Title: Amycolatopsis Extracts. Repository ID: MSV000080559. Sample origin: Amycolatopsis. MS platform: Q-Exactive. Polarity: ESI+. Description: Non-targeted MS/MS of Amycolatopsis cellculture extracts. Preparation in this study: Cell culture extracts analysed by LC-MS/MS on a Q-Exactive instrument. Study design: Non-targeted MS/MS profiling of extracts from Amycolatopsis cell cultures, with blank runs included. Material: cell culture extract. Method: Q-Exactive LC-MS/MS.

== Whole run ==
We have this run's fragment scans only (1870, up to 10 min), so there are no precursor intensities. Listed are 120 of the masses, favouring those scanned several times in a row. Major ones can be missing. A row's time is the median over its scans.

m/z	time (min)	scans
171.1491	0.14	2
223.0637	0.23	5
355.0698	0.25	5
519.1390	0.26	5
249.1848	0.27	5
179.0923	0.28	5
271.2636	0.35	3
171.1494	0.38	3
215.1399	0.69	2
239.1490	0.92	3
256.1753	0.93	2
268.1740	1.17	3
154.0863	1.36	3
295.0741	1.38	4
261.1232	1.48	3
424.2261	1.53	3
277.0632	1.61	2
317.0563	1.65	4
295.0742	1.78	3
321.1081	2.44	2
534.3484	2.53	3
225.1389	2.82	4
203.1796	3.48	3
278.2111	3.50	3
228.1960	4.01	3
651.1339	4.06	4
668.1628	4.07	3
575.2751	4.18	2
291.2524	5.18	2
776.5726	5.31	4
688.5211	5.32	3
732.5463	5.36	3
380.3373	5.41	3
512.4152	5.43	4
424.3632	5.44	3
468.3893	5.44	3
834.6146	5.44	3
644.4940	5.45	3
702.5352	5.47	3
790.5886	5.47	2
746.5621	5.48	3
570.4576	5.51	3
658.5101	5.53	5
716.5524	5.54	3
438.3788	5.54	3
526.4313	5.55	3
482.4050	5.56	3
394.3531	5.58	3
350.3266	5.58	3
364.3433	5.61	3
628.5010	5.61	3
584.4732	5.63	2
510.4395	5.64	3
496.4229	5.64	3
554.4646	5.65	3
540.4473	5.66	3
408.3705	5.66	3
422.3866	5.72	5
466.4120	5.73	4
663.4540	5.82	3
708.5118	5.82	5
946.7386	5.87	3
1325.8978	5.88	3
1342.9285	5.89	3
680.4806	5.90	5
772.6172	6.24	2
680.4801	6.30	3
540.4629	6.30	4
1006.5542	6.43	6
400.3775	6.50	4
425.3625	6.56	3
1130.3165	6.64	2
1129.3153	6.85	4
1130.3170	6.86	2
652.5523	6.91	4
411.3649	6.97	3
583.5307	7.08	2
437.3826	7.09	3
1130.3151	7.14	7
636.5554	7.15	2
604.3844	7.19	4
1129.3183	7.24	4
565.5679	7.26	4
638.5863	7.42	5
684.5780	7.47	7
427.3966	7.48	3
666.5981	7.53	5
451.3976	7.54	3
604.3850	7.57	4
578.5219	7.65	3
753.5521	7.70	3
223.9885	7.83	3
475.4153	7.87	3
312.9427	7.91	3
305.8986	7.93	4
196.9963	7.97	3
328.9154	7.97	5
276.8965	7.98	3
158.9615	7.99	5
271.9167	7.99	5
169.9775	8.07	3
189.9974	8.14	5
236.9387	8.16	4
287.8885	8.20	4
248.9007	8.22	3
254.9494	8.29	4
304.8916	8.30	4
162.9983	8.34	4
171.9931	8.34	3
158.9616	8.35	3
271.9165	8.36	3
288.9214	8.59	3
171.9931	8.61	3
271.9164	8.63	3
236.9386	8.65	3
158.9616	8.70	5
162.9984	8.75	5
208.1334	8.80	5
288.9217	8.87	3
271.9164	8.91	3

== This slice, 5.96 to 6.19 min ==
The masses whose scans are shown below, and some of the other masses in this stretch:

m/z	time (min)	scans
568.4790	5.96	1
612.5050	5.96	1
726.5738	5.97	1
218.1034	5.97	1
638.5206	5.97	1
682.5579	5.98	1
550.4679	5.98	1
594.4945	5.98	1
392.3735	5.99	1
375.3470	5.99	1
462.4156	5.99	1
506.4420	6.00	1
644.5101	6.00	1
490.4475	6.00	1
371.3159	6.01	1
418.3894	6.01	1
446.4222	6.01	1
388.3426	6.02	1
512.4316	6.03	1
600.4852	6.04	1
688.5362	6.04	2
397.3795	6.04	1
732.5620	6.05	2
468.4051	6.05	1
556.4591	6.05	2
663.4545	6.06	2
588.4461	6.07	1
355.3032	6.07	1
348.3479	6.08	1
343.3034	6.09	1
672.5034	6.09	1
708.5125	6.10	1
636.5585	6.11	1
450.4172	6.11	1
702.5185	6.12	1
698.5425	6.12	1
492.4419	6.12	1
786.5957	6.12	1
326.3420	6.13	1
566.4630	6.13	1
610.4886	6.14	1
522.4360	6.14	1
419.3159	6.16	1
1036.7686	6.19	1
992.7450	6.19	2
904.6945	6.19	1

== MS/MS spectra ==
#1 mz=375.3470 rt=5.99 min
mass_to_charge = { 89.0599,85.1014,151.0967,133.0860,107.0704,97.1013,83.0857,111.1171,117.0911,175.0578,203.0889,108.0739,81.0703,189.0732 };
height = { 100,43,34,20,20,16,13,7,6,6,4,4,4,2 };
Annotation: [M+H]+ of C22H46O4; a weak lead is 2-[2-(2-hexadecoxyethoxy)ethoxy]ethanol, CCCCCCCCCCCCCCCCOCCOCCOCCO or something close to it. Class: Organooxygen compounds.
Fragment ions:
- m/z 151.0967 C6H15O4+
- m/z 117.0911 C6H13O2+
- m/z 111.1171 C8H15+
- m/z 107.0704 C4H11O3+
- m/z 97.1013 C7H13+
- m/z 85.1014 C6H13+
- m/z 83.0857 C6H11+

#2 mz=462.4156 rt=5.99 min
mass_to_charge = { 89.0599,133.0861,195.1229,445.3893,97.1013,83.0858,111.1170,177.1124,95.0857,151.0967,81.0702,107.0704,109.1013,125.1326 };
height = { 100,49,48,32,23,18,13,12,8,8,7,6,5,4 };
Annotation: [M+NH4]+ of C26H52O5; a weak lead is 2-[2-[2-(2-octadec-9-enoxyethoxy)ethoxy]ethoxy]ethanol, CCCCCCCCC=CCCCCCCCCOCCOCCOCCOCCO or something close to it. Class: Organooxygen compounds.
Fragment ions:
- m/z 445.3893 C26H53O5+
- m/z 195.1229 C8H19O5+
- m/z 151.0967 C6H15O4+
- m/z 125.1326 C9H17+
- m/z 111.1170 C8H15+
- m/z 109.1013 C8H13+
- m/z 107.0704 C4H11O3+
- m/z 97.1013 C7H13+
- m/z 95.0857 C7H11+
- m/z 83.0858 C6H11+
- m/z 81.0702 C6H9+

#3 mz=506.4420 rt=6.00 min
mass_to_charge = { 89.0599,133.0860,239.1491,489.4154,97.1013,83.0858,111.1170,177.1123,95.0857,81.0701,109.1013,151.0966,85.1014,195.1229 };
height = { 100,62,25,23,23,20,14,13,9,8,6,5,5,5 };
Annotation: Likely formula C28H56O6 ([M+NH4]+, ion C28H60NO6+). Class: Organooxygen compounds.
Fragment ions:
- m/z 489.4154 C28H57O6+
- m/z 239.1491 C10H23O6+
- m/z 195.1229 C8H19O5+
- m/z 151.0966 C6H15O4+
- m/z 111.1170 C8H15+
- m/z 109.1013 C8H13+
- m/z 97.1013 C7H13+
- m/z 95.0857 C7H11+
- m/z 85.1014 C6H13+
- m/z 83.0858 C6H11+
- m/z 81.0701 C6H9+
Possible structures for C28H56O6 [M+NH4]+ (probability):
- CCCCCCCCC=CCCCCCCCCOCCOCCOCCOCCOCCO 0.49
- something else 0.51

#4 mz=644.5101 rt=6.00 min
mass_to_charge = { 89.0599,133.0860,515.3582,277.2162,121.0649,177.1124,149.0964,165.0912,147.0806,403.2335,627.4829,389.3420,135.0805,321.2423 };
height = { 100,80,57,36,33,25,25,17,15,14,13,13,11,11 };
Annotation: Likely formula C36H66O8 ([M+NH4]+, ion C36H70NO8+). Class: Benzene and substituted derivatives.
Fragment ions:
- m/z 627.4829 C36H67O8+
- m/z 515.3582 C28H51O8+
- m/z 403.2335 C20H35O8+
- m/z 321.2423 C20H33O3+
- m/z 277.2162 C18H29O2+
- m/z 165.0912 C10H13O2+
- m/z 149.0964 C10H13O+
- m/z 147.0806 C10H11O+
- m/z 135.0805 C9H11O+
- m/z 121.0649 C8H9O+
Possible structures for C36H66O8 [M+NH4]+ (probability):
- CC(C)(C)CC(C)(C)c1ccc(OCCOCCOCCOCCOCCOCCOCCO)c(C(C)(C)CC(C)(C)C)c1 (in silico) 0.08
- CCCCCCCCOCCOCCOCCOCCOCCOCCOCCOc1ccc(CCCCCCCC)cc1 0.04
- CCCCCCCCOCCOCCOCCOCCOCCOCCOCCOc1ccc(C(C)(C)CC(C)(C)C)cc1 (in silico) 0.03
- something else 0.85

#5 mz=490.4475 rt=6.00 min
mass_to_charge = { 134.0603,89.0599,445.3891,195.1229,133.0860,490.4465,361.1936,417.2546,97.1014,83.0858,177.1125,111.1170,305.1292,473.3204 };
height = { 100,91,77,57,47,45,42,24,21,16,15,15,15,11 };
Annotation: Likely formula C28H56O5 ([M+NH4]+, ion C28H60NO5+).
Fragment ions:
- m/z 490.4465 C28H60NO5+ precursor
- m/z 445.3891 C26H53O5+
- m/z 195.1229 C8H19O5+
- m/z 111.1170 C8H15+
- m/z 97.1014 C7H13+
- m/z 83.0858 C6H11+

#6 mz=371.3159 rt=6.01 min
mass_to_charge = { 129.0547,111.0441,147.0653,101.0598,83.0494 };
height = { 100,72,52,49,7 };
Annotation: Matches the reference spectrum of Di(2-ethylhexyl) adipate. Formula C22H42O4, ion [M+H]+, structure CCCCC(CC)COC(=O)CCCCC(=O)OCC(CC)CCCC. Belongs to Lipids and lipid-like molecules / Fatty Acyls.
Fragment ions:
- m/z 147.0653 C6H11O4+
- m/z 129.0547 C6H9O3+
- m/z 111.0441 C6H7O2+
- m/z 101.0598 C5H9O2+
- m/z 83.0494 C5H7O+

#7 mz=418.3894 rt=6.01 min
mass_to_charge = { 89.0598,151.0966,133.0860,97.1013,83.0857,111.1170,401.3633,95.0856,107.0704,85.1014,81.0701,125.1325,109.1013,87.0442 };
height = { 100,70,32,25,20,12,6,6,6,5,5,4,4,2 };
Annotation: Likely formula C24H48O4 ([M+NH4]+, ion C24H52NO4+). Class: Organooxygen compounds.
Fragment ions:
- m/z 401.3633 C24H49O4+
- m/z 151.0966 C6H15O4+
- m/z 125.1325 C9H17+
- m/z 111.1170 C8H15+
- m/z 107.0704 C4H11O3+
- m/z 97.1013 C7H13+
- m/z 95.0856 C7H11+
- m/z 85.1014 C6H13+
- m/z 83.0857 C6H11+
- m/z 81.0701 C6H9+
Possible structures for C24H48O4 [M+NH4]+ (probability):
- 2-[2-[2-[(Z)-octadec-9-enoxy]ethoxy]ethoxy]ethanol, CCCCCCCCC=CCCCCCCCCOCCOCCOCCO 0.44
- something else 0.56

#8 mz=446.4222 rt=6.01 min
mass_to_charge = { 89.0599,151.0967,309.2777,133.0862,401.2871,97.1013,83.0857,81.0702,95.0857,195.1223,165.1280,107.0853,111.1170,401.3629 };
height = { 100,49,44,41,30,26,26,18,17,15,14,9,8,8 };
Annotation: Fragments with one fitting formula: 165.1280 C11H17O+, 133.0862 C6H13O3+, 111.1170 C8H15+, 107.0853 C8H11+, 97.1013 C7H13+, 95.0857 C7H11+, 89.0599 C4H9O2+, 83.0857 C6H11+, 81.0702 C6H9+.

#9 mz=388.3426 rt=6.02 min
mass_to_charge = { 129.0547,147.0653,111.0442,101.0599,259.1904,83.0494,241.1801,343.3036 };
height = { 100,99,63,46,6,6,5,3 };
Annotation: Appears at about the same time as scan 6, and the two masses fit one molecule, C22H42O4, as [M+H]+ there and [M+NH4]+ here. The ion is then C22H46NO4+.
Fragment ions:
- m/z 259.1904 C14H27O4+
- m/z 147.0653 C6H11O4+
- m/z 129.0547 C6H9O3+
- m/z 111.0442 C6H7O2+
- m/z 101.0599 C5H9O2+
- m/z 83.0494 C5H7O+

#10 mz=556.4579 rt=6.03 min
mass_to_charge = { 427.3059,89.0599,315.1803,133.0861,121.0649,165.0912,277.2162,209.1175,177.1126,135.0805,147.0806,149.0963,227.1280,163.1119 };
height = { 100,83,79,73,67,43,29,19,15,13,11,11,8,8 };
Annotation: Likely formula C32H58O6 ([M+NH4]+, ion C32H62NO6+).
Fragment ions:
- m/z 427.3059 C24H43O6+
- m/z 315.1803 C16H27O6+
- m/z 277.2162 C18H29O2+
- m/z 227.1280 C12H19O4+
- m/z 209.1175 C12H17O3+
- m/z 165.0912 C10H13O2+
- m/z 163.1119 C11H15O+
- m/z 149.0963 C10H13O+
- m/z 147.0806 C10H11O+
- m/z 135.0805 C9H11O+
- m/z 121.0649 C8H9O+
Possible structures for C32H58O6 [M+NH4]+ (probability):
- CC(C)(C)CC(C)(C)c1ccc(OCCOCCOCCOCCOCCO)c(C(C)(C)CC(C)(C)C)c1 (in silico) 0.06
- CCCCCCCCOCCOCCOCCOCCOCCOc1ccc(C(C)(C)CC(C)(C)C)cc1 (in silico) 0.05
- something else 0.89

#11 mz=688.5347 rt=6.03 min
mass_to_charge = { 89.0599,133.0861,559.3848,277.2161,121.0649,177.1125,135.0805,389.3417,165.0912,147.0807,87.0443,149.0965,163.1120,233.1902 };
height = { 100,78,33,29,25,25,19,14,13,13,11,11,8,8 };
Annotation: Likely formula C38H70O9 ([M+NH4]+, ion C38H74NO9+).
Fragment ions:
- m/z 559.3848 C30H55O9+
- m/z 277.2161 C18H29O2+
- m/z 233.1902 C16H25O+
- m/z 165.0912 C10H13O2+
- m/z 163.1120 C11H15O+
- m/z 149.0965 C10H13O+
- m/z 147.0807 C10H11O+
- m/z 135.0805 C9H11O+
- m/z 121.0649 C8H9O+
- m/z 87.0443 C4H7O2+
Possible structures for C38H70O9 [M+NH4]+ (probability):
- CCCCCCCCOCCOCCOCCOCCOCCOCCOCCOCCOc1ccc(CCCCCCCC)cc1 0.07
- CC(C)(C)CC(C)(C)c1ccc(OCCOCCOCCOCCOCCOCCOCCOCCO)c(C(C)(C)CC(C)(C)C)c1 (in silico) 0.05
- something else 0.88

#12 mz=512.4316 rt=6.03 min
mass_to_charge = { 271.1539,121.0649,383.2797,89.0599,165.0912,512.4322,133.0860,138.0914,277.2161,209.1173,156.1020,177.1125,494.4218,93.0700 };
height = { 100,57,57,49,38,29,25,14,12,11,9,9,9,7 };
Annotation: Likely formula C30H54O5 ([M+NH4]+, ion C30H58NO5+).
Fragment ions:
- m/z 512.4322 C30H58NO5+ precursor
- m/z 494.4218 C30H56NO4+
- m/z 383.2797 C22H39O5+
- m/z 277.2161 C18H29O2+
- m/z 271.1539 C14H23O5+
- m/z 209.1173 C12H17O3+
- m/z 165.0912 C10H13O2+
- m/z 156.1020 C8H14NO2+
- m/z 121.0649 C8H9O+
- m/z 93.0700 C7H9+

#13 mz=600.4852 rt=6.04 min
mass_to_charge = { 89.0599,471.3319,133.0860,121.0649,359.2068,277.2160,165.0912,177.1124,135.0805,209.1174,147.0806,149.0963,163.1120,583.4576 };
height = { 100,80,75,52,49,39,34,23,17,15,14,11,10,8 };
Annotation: Likely formula C34H62O7 ([M+NH4]+, ion C34H66NO7+). Class: Benzene and substituted derivatives.
Fragment ions:
- m/z 583.4576 C34H63O7+
- m/z 471.3319 C26H47O7+
- m/z 359.2068 C18H31O7+
- m/z 277.2160 C18H29O2+
- m/z 209.1174 C12H17O3+
- m/z 165.0912 C10H13O2+
- m/z 163.1120 C11H15O+
- m/z 149.0963 C10H13O+
- m/z 147.0806 C10H11O+
- m/z 135.0805 C9H11O+
- m/z 121.0649 C8H9O+
Possible structures for C34H62O7 [M+NH4]+ (probability):
- CC(C)(C)CC(C)(C)c1ccc(OCCOCCOCCOCCOCCOCCO)c(C(C)(C)CC(C)(C)C)c1 (in silico) 0.06
- CCCCCCCCOCCOCCOCCOCCOCCOCCOc1ccc(C(C)(C)CC(C)(C)C)cc1 (in silico) 0.05
- something else 0.89

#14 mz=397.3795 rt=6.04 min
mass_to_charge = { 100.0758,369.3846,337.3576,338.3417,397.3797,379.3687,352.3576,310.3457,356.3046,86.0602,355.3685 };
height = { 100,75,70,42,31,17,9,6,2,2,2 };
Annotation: Likely formula C24H48N2O2 ([M+H]+, ion C24H49N2O2+). Class: Carboxylic acids and derivatives.
Fragment ions:
- m/z 397.3797 C24H49N2O2+ precursor
- m/z 379.3687 C24H47N2O+
- m/z 369.3846 C23H49N2O+
- m/z 352.3576 C23H46NO+
- m/z 338.3417 C22H44NO+
- m/z 337.3576 C22H45N2+
- m/z 310.3457 C21H44N+
- m/z 100.0758 C5H10NO+

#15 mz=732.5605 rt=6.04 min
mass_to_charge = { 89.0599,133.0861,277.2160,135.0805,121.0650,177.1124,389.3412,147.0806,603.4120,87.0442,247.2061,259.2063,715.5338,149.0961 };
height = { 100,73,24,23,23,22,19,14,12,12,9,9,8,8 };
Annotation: Likely formula C40H74O10 ([M+NH4]+, ion C40H78NO10+).
Fragment ions:
- m/z 715.5338 C40H75O10+
- m/z 603.4120 C32H59O10+
- m/z 389.3412 C26H45O2+
- m/z 277.2160 C18H29O2+
- m/z 259.2063 C18H27O+
- m/z 247.2061 C17H27O+
- m/z 149.0961 C10H13O+
- m/z 147.0806 C10H11O+
- m/z 135.0805 C9H11O+
- m/z 121.0650 C8H9O+
- m/z 87.0442 C4H7O2+
Possible structures for C40H74O10 [M+NH4]+ (probability):
- CC(C)(C)CC(C)(C)c1ccc(OCCOCCOCCOCCOCCOCCOCCOCCOCCO)c(C(C)(C)CC(C)(C)C)c1 0.09
- CCCCCCCCOCCOCCOCCOCCOCCOCCOCCOCCOCCOc1ccc(CCCCCCCC)cc1 0.07
- something else 0.84

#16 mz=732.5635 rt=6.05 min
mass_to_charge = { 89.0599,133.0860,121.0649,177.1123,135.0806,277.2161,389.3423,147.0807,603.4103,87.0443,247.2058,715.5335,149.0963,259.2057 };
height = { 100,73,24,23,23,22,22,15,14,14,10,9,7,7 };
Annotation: Likely formula C40H74O10 ([M+NH4]+, ion C40H78NO10+).
Fragment ions:
- m/z 715.5335 C40H75O10+
- m/z 603.4103 C32H59O10+
- m/z 389.3423 C26H45O2+
- m/z 277.2161 C18H29O2+
- m/z 259.2057 C18H27O+
- m/z 247.2058 C17H27O+
- m/z 149.0963 C10H13O+
- m/z 147.0807 C10H11O+
- m/z 135.0806 C9H11O+
- m/z 121.0649 C8H9O+
- m/z 87.0443 C4H7O2+
Possible structures for C40H74O10 [M+NH4]+ (probability):
- CC(C)(C)CC(C)(C)c1ccc(OCCOCCOCCOCCOCCOCCOCCOCCOCCO)c(C(C)(C)CC(C)(C)C)c1 0.09
- CCCCCCCCOCCOCCOCCOCCOCCOCCOCCOCCOCCOc1ccc(CCCCCCCC)cc1 0.07
- something else 0.84

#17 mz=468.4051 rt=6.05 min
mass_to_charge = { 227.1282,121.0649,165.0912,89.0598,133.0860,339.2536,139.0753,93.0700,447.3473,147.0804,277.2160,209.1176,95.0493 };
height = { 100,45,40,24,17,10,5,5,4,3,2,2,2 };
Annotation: Best ion formula, uncertain: C28H54NO4+.
Fragment ions:
- m/z 339.2536 C20H35O4+
- m/z 227.1282 C12H19O4+
- m/z 165.0912 C10H13O2+
- m/z 139.0753 C8H11O2+
- m/z 121.0649 C8H9O+
- m/z 93.0700 C7H9+

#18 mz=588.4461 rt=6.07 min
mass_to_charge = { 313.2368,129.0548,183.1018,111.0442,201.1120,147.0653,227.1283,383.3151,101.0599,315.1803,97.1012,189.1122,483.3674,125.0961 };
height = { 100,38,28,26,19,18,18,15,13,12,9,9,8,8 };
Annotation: Likely formula C32H58O8 ([M+NH4]+, ion C32H62NO8+).
Fragment ions:
- m/z 483.3674 C28H51O6+
- m/z 383.3151 C23H43O4+
- m/z 315.1803 C16H27O6+
- m/z 313.2368 C18H33O4+
- m/z 227.1283 C12H19O4+
- m/z 201.1120 C10H17O4+
- m/z 189.1122 C9H17O4+
- m/z 183.1018 C10H15O3+
- m/z 147.0653 C6H11O4+
- m/z 129.0548 C6H9O3+
- m/z 125.0961 C8H13O+
- m/z 111.0442 C6H7O2+
- m/z 101.0599 C5H9O2+
- m/z 97.1012 C7H13+

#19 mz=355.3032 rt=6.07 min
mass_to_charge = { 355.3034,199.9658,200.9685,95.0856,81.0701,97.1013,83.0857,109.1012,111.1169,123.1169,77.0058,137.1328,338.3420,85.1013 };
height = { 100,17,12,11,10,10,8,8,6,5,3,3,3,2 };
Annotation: Fragments with one fitting formula: 137.1328 C10H17+, 123.1169 C9H15+, 111.1169 C8H15+, 109.1012 C8H13+, 97.1013 C7H13+, 95.0856 C7H11+, 85.1013 C6H13+, 83.0857 C6H11+, 81.0701 C6H9+.

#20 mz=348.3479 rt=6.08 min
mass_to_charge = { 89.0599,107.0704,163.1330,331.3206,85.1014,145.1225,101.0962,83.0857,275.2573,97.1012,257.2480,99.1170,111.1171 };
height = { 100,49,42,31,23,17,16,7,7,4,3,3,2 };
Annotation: Likely formula C20H42O3 ([M+NH4]+, ion C20H46NO3+). Class: Organooxygen compounds.
Fragment ions:
- m/z 331.3206 C20H43O3+
- m/z 275.2573 C16H35O3+
- m/z 163.1330 C8H19O3+
- m/z 145.1225 C8H17O2+
- m/z 107.0704 C4H11O3+
- m/z 101.0962 C6H13O+
- m/z 85.1014 C6H13+
- m/z 83.0857 C6H11+
Possible structures for C20H42O3 [M+NH4]+ (probability):
- 1-[2-(2-butoxyethoxy)ethoxy]dodecane, CCCCCCCCCCCCOCCOCCOCCCC 0.44
- something else 0.56

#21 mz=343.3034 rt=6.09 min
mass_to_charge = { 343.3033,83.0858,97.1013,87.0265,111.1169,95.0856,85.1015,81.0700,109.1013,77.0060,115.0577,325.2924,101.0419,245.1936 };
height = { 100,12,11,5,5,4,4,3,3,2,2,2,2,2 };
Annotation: Ranked ion formulas (unconfirmed): C21H43OS+ 0.63. The first would be C21H42OS as [M+H]+. If C21H43OS+: assigned ions: 325.2924 C21H41S+, 245.1936 C14H29OS+, 115.0577 C6H11S+, 111.1169 C8H15+, 109.1013 C8H13+, 101.0419 C5H9S+, 97.1013 C7H13+, 95.0856 C7H11+, 87.0265 C4H7S+, 85.1015 C6H13+, 83.0858 C6H11+, 81.0700 C6H9+, 77.0060 C2H5OS+. Neutral losses: H2O to 325.2924.

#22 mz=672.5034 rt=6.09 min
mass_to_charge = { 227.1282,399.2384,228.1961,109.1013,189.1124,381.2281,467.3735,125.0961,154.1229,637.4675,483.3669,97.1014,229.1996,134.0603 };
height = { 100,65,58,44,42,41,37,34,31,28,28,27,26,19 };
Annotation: The ion is C37H70NO9+. Class: Glycerolipids.
Fragment ions:
- m/z 637.4675 C37H65O8+
- m/z 483.3669 C28H51O6+
- m/z 467.3735 C28H51O5+
- m/z 399.2384 C21H35O7+
- m/z 228.1961 C13H26NO2+
- m/z 227.1282 C12H19O4+
- m/z 189.1124 C9H17O4+
- m/z 154.1229 C9H16NO+
- m/z 125.0961 C8H13O+
- m/z 109.1013 C8H13+
- m/z 97.1014 C7H13+

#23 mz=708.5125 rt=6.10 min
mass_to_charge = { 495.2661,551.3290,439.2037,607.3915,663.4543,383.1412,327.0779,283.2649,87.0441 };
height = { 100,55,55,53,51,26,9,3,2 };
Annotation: Ranked ion formulas (unconfirmed): C44H71NO4P+ 0.08. Neutral losses: C2H7N to 663.4543.

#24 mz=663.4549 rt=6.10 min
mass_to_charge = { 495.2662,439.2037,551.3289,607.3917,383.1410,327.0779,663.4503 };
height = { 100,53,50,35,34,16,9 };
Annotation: Neutral formula C42H63O4P ([M+H]+); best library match Tris(2,4-di-tert-butylphenyl)phosphate, SMILES CC(C)(C)c1ccc(OP(=O)(Oc2ccc(C(C)(C)C)cc2C(C)(C)C)Oc2ccc(C(C)(C)C)cc2C(C)(C)C)c(C(C)(C)C)c1. (Organic acids and derivatives > Organic phosphoric acids and derivatives).
Fragment ions:
- m/z 663.4503 C42H64O4P+ precursor
- m/z 607.3917 C38H56O4P+
- m/z 551.3289 C34H48O4P+
- m/z 495.2662 C30H40O4P+
- m/z 439.2037 C26H32O4P+
- m/z 383.1410 C22H24O4P+

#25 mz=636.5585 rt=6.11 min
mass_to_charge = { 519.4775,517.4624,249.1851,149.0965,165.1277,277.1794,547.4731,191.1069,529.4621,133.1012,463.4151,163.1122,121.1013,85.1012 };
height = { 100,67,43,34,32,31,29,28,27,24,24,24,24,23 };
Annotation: Likely formula C39H70O5 ([M+NH4]+, ion C39H74NO5+). A better scan would help confirm this.
Fragment ions:
- m/z 547.4731 C35H63O4+
- m/z 519.4775 C34H63O3+
- m/z 517.4624 C34H61O3+
- m/z 463.4151 C30H55O3+
- m/z 277.1794 C17H25O3+
- m/z 249.1851 C16H25O2+
- m/z 191.1069 C12H15O2+
- m/z 165.1277 C11H17O+
- m/z 163.1122 C11H15O+
- m/z 149.0965 C10H13O+
- m/z 133.1012 C10H13+
- m/z 121.1013 C9H13+
- m/z 85.1012 C6H13+

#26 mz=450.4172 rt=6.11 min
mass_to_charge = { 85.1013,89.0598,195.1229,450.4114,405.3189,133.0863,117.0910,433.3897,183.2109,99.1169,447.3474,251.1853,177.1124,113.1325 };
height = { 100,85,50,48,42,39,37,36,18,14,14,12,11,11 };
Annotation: [M+NH4]+ of C25H52O5; a weak lead is CCCCCCCCCCCCCCCOCC(C)OCC(C)OCCOCCO or something close to it.
Fragment ions:
- m/z 450.4114 C25H56NO5+ precursor
- m/z 433.3897 C25H53O5+
- m/z 251.1853 C12H27O5+
- m/z 195.1229 C8H19O5+
- m/z 183.2109 C13H27+
- m/z 117.0910 C6H13O2+
- m/z 113.1325 C8H17+
- m/z 99.1169 C7H15+
- m/z 85.1013 C6H13+

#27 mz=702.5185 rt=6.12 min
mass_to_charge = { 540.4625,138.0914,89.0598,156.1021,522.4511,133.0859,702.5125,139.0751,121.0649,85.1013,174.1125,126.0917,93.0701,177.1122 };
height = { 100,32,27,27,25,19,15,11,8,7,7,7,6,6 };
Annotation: The ion is C38H72NO10+. A better scan would help confirm this.
Fragment ions:
- m/z 702.5125 C38H72NO10+ precursor
- m/z 540.4625 C32H62NO5+
- m/z 522.4511 C32H60NO4+
- m/z 174.1125 C8H16NO3+
- m/z 156.1021 C8H14NO2+
- m/z 139.0751 C8H11O2+
- m/z 138.0914 C8H12NO+
- m/z 126.0917 C7H12NO+
- m/z 121.0649 C8H9O+
- m/z 93.0701 C7H9+
- m/z 85.1013 C6H13+

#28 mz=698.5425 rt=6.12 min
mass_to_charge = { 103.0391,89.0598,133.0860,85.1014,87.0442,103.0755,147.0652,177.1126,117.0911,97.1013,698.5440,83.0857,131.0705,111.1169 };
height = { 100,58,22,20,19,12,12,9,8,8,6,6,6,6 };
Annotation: Likely formula C36H72O11 ([M+NH4]+, ion C36H76NO11+). Class: Carboxylic acids and derivatives.
Fragment ions:
- m/z 698.5440 C36H76NO11+ precursor
- m/z 177.1126 C8H17O4+
- m/z 147.0652 C6H11O4+
- m/z 133.0860 C6H13O3+
- m/z 131.0705 C6H11O3+
- m/z 117.0911 C6H13O2+
- m/z 111.1169 C8H15+
- m/z 103.0755 C5H11O2+
- m/z 103.0391 C4H7O3+
- m/z 97.1013 C7H13+
- m/z 89.0598 C4H9O2+
- m/z 87.0442 C4H7O2+
- m/z 85.1014 C6H13+
- m/z 83.0857 C6H11+
Possible structures for C36H72O11 [M+NH4]+ (probability):
- CCCCCCCCCCCCCCCCCCOCCOCCOCCOCCOCCOCCOCCOCCOCC(=O)O 0.49
- something else 0.51

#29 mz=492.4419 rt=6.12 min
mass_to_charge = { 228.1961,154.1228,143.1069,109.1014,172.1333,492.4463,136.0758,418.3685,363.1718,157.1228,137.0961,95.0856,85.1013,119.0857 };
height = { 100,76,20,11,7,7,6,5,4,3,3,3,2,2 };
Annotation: Ranked ion formulas (unconfirmed): C31H58NO3+ 0.78. If C31H58NO3+: assigned product ions: 418.3685 C27H48NO2+, 228.1961 C13H26NO2+, 172.1333 C9H18NO2+, 154.1228 C9H16NO+, 143.1069 C8H15O2+, 136.0758 C8H10NO+, 109.1014 C8H13+.

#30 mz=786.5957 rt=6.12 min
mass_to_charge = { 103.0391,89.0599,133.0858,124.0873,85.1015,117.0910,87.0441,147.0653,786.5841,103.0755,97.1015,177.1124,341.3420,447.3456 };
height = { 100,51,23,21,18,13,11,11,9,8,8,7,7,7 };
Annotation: [M+NH4]+ of C40H80O13; probably CCCCCCCCCCCCCCCCCCOCCOCCOCCOCCOCCOCCOCCOCCOCCOCCOCC(=O)O or a near isomer.
Fragment ions:
- m/z 341.3420 C22H45O2+
- m/z 177.1124 C8H17O4+
- m/z 147.0653 C6H11O4+
- m/z 133.0858 C6H13O3+
- m/z 117.0910 C6H13O2+
- m/z 103.0755 C5H11O2+
- m/z 103.0391 C4H7O3+
- m/z 97.1015 C7H13+
- m/z 89.0599 C4H9O2+
- m/z 87.0441 C4H7O2+
- m/z 85.1015 C6H13+

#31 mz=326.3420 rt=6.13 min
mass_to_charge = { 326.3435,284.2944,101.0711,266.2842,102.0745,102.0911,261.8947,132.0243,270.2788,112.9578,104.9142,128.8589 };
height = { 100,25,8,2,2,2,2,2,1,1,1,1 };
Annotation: The ion is C21H44NO+.
Fragment ions:
- m/z 326.3435 C21H44NO+ precursor
- m/z 284.2944 C18H38NO+
- m/z 270.2788 C17H36NO+
- m/z 266.2842 C18H36N+
- m/z 102.0911 C5H12NO+
Possible structures for C21H43NO [M+H]+ (probability):
- 16-methyl-N-propan-2-ylheptadecanamide, CC(C)CCCCCCCCCCCCCCC(=O)NC(C)C 0.12
- N-propan-2-yloctadecanamide, CCCCCCCCCCCCCCCCCC(=O)NC(C)C 0.07
- something else 0.81

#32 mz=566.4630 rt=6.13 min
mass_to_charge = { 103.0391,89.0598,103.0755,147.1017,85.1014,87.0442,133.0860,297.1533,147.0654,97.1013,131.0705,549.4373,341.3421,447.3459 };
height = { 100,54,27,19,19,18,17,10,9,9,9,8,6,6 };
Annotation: Likely formula C30H60O8 ([M+NH4]+, ion C30H64NO8+).
Fragment ions:
- m/z 549.4373 C30H61O8+
- m/z 341.3421 C22H45O2+
- m/z 297.1533 C12H25O8+
- m/z 147.1017 C7H15O3+
- m/z 147.0654 C6H11O4+
- m/z 131.0705 C6H11O3+
- m/z 103.0755 C5H11O2+
- m/z 103.0391 C4H7O3+
- m/z 97.1013 C7H13+
- m/z 87.0442 C4H7O2+
- m/z 85.1014 C6H13+
Possible structures for C30H60O8 [M+NH4]+ (probability):
- CCCCCCCCCCCCCCCCCCOCCOCCOCCOCCOCCOCC(=O)O 0.44
- CC(C)CCCCCCCCCCCCCCCOCCOCCOCCOCCOCCOCC(=O)O 0.09
- something else 0.47

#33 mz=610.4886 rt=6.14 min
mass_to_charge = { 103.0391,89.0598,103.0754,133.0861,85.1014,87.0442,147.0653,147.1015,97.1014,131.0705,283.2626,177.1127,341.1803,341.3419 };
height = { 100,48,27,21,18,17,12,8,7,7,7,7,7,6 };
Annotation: [M+NH4]+ of C32H64O9; a weak lead is CCCCCCCCCCCCCCCCCCOCCOCCOCCOCCOCCOCCOCC(=O)O or something close to it. Class: Carboxylic acids and derivatives.
Fragment ions:
- m/z 341.3419 C22H45O2+
- m/z 341.1803 C14H29O9+
- m/z 283.2626 C18H35O2+
- m/z 147.1015 C7H15O3+
- m/z 147.0653 C6H11O4+
- m/z 131.0705 C6H11O3+
- m/z 103.0754 C5H11O2+
- m/z 103.0391 C4H7O3+
- m/z 97.1014 C7H13+
- m/z 87.0442 C4H7O2+
- m/z 85.1014 C6H13+

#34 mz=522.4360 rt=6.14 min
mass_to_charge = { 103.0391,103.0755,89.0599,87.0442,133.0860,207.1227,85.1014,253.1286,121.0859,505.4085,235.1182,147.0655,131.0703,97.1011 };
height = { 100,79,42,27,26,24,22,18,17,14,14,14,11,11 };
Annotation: [M+NH4]+ of C28H56O7; a weak lead is CCCCCCCCCCCCCCCCCCOCCOCCOCCOCCOCC(=O)O or something close to it.
Fragment ions:
- m/z 505.4085 C28H57O7+
- m/z 253.1286 C10H21O7+
- m/z 235.1182 C10H19O6+
- m/z 207.1227 C9H19O5+
- m/z 147.0655 C6H11O4+
- m/z 131.0703 C6H11O3+
- m/z 121.0859 C5H13O3+
- m/z 103.0755 C5H11O2+
- m/z 103.0391 C4H7O3+
- m/z 97.1011 C7H13+
- m/z 87.0442 C4H7O2+
- m/z 85.1014 C6H13+

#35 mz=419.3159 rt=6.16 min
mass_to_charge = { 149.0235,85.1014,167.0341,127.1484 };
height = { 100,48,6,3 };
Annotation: [M+H]+ of C26H42O4; a weak lead is Diisononyl phthalate, CC(C)CCCCCCOC(=O)c1ccccc1C(=O)OCCCCCCC(C)C or something close to it. Class: Benzene and substituted derivatives.
Fragment ions:
- m/z 167.0341 C8H7O4+
- m/z 149.0235 C8H5O3+
- m/z 85.1014 C6H13+

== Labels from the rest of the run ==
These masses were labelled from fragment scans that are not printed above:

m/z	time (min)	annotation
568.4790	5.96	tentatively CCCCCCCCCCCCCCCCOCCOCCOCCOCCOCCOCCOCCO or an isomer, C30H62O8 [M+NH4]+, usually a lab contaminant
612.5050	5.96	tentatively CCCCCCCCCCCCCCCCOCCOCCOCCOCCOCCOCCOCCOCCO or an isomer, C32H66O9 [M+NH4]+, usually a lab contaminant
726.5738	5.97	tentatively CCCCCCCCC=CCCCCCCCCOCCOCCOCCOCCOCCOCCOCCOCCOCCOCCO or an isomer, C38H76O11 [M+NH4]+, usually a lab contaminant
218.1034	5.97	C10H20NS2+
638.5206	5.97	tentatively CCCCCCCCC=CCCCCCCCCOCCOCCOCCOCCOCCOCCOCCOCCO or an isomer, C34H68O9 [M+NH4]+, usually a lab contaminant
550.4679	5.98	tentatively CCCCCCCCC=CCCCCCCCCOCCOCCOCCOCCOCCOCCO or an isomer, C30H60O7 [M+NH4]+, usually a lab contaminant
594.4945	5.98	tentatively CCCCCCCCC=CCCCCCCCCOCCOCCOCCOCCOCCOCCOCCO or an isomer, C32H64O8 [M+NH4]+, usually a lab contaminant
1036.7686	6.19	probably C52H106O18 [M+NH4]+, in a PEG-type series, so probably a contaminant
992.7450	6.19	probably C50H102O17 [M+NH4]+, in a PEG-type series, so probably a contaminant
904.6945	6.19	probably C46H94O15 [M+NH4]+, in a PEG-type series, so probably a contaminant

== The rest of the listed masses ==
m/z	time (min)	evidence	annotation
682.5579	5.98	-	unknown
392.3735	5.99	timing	probably [M+NH4]+ of the molecule that gives 375.3470 (tentatively 2-[2-(2-hexadecoxyethoxy)ethoxy]ethanol or an isomer), usually a lab contaminant
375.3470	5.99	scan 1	tentatively 2-[2-(2-hexadecoxyethoxy)ethoxy]ethanol or an isomer, C22H46O4 [M+H]+, usually a lab contaminant
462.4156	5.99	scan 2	tentatively 2-[2-[2-(2-octadec-9-enoxyethoxy)ethoxy]ethoxy]ethanol or an isomer, C26H52O5 [M+NH4]+, usually a lab contaminant
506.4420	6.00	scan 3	probably C28H56O6 [M+NH4]+, in a PEG-type series, so probably a contaminant
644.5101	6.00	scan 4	probably C36H66O8 [M+NH4]+, in a PEG-type series, so probably a contaminant
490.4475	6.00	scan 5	probably C28H56O5 [M+NH4]+
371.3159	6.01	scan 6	putatively Di(2-ethylhexyl) adipate, C22H42O4 [M+H]+, usually a lab contaminant
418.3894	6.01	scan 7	probably C24H48O4 [M+NH4]+, in a PEG-type series, so probably a contaminant
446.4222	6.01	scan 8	unknown
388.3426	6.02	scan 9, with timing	probably [M+NH4]+ of the molecule that gives 371.3159 (putatively Di(2-ethylhexyl) adipate), usually a lab contaminant
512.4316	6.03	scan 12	probably C30H54O5 [M+NH4]+, in a PEG-type series, so probably a contaminant
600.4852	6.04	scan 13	probably C34H62O7 [M+NH4]+, in a PEG-type series, so probably a contaminant
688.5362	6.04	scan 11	probably C38H70O9 [M+NH4]+, in a PEG-type series, so probably a contaminant
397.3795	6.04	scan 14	probably C24H48N2O2 [M+H]+
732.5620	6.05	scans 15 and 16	probably C40H74O10 [M+NH4]+, in a PEG-type series, so probably a contaminant
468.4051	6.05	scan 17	tentatively C28H54NO4+, in a PEG-type series, so probably a contaminant
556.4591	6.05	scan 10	probably C32H58O6 [M+NH4]+, in a PEG-type series, so probably a contaminant
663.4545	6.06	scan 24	putatively Tris(2,4-di-tert-butylphenyl)phosphate, C42H63O4P [M+H]+, usually a lab contaminant
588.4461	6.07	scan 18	probably C32H58O8 [M+NH4]+
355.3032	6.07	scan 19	unknown
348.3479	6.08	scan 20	probably C20H42O3 [M+NH4]+, in a PEG-type series, so probably a contaminant
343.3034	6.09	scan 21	unknown
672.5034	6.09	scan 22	C37H70NO9+
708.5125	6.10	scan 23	unknown
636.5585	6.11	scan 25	probably C39H70O5 [M+NH4]+
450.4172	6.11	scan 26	tentatively CCCCCCCCCCCCCCCOCC(C)OCC(C)OCCOCCO or an isomer, C25H52O5 [M+NH4]+
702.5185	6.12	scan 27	probably C38H72NO10+
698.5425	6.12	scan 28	probably C36H72O11 [M+NH4]+
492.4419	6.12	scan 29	unknown
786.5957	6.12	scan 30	likely CCCCCCCCCCCCCCCCCCOCCOCCOCCOCCOCCOCCOCCOCCOCCOCCOCC(=O)O or an isomer, C40H80O13 [M+NH4]+, usually a lab contaminant
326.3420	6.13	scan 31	C21H44NO+
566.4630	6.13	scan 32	probably C30H60O8 [M+NH4]+
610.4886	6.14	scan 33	tentatively CCCCCCCCCCCCCCCCCCOCCOCCOCCOCCOCCOCCOCC(=O)O or an isomer, C32H64O9 [M+NH4]+, usually a lab contaminant
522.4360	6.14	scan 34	tentatively CCCCCCCCCCCCCCCCCCOCCOCCOCCOCCOCC(=O)O or an isomer, C28H56O7 [M+NH4]+, usually a lab contaminant
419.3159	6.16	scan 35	tentatively Diisononyl phthalate or an isomer, C26H42O4 [M+H]+, usually a lab contaminant

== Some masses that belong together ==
- At 5.99 min, 2 masses probably come from one molecule, tentatively 2-[2-(2-hexadecoxyethoxy)ethoxy]ethanol or an isomer (C22H46O4), usually a lab contaminant: 375.3470 [M+H]+ and 392.3735 [M+NH4]+.
- At 6.01 min, 2 masses probably come from one molecule, putatively Di(2-ethylhexyl) adipate (C22H42O4), usually a lab contaminant: 371.3159 [M+H]+ and 388.3426 [M+NH4]+.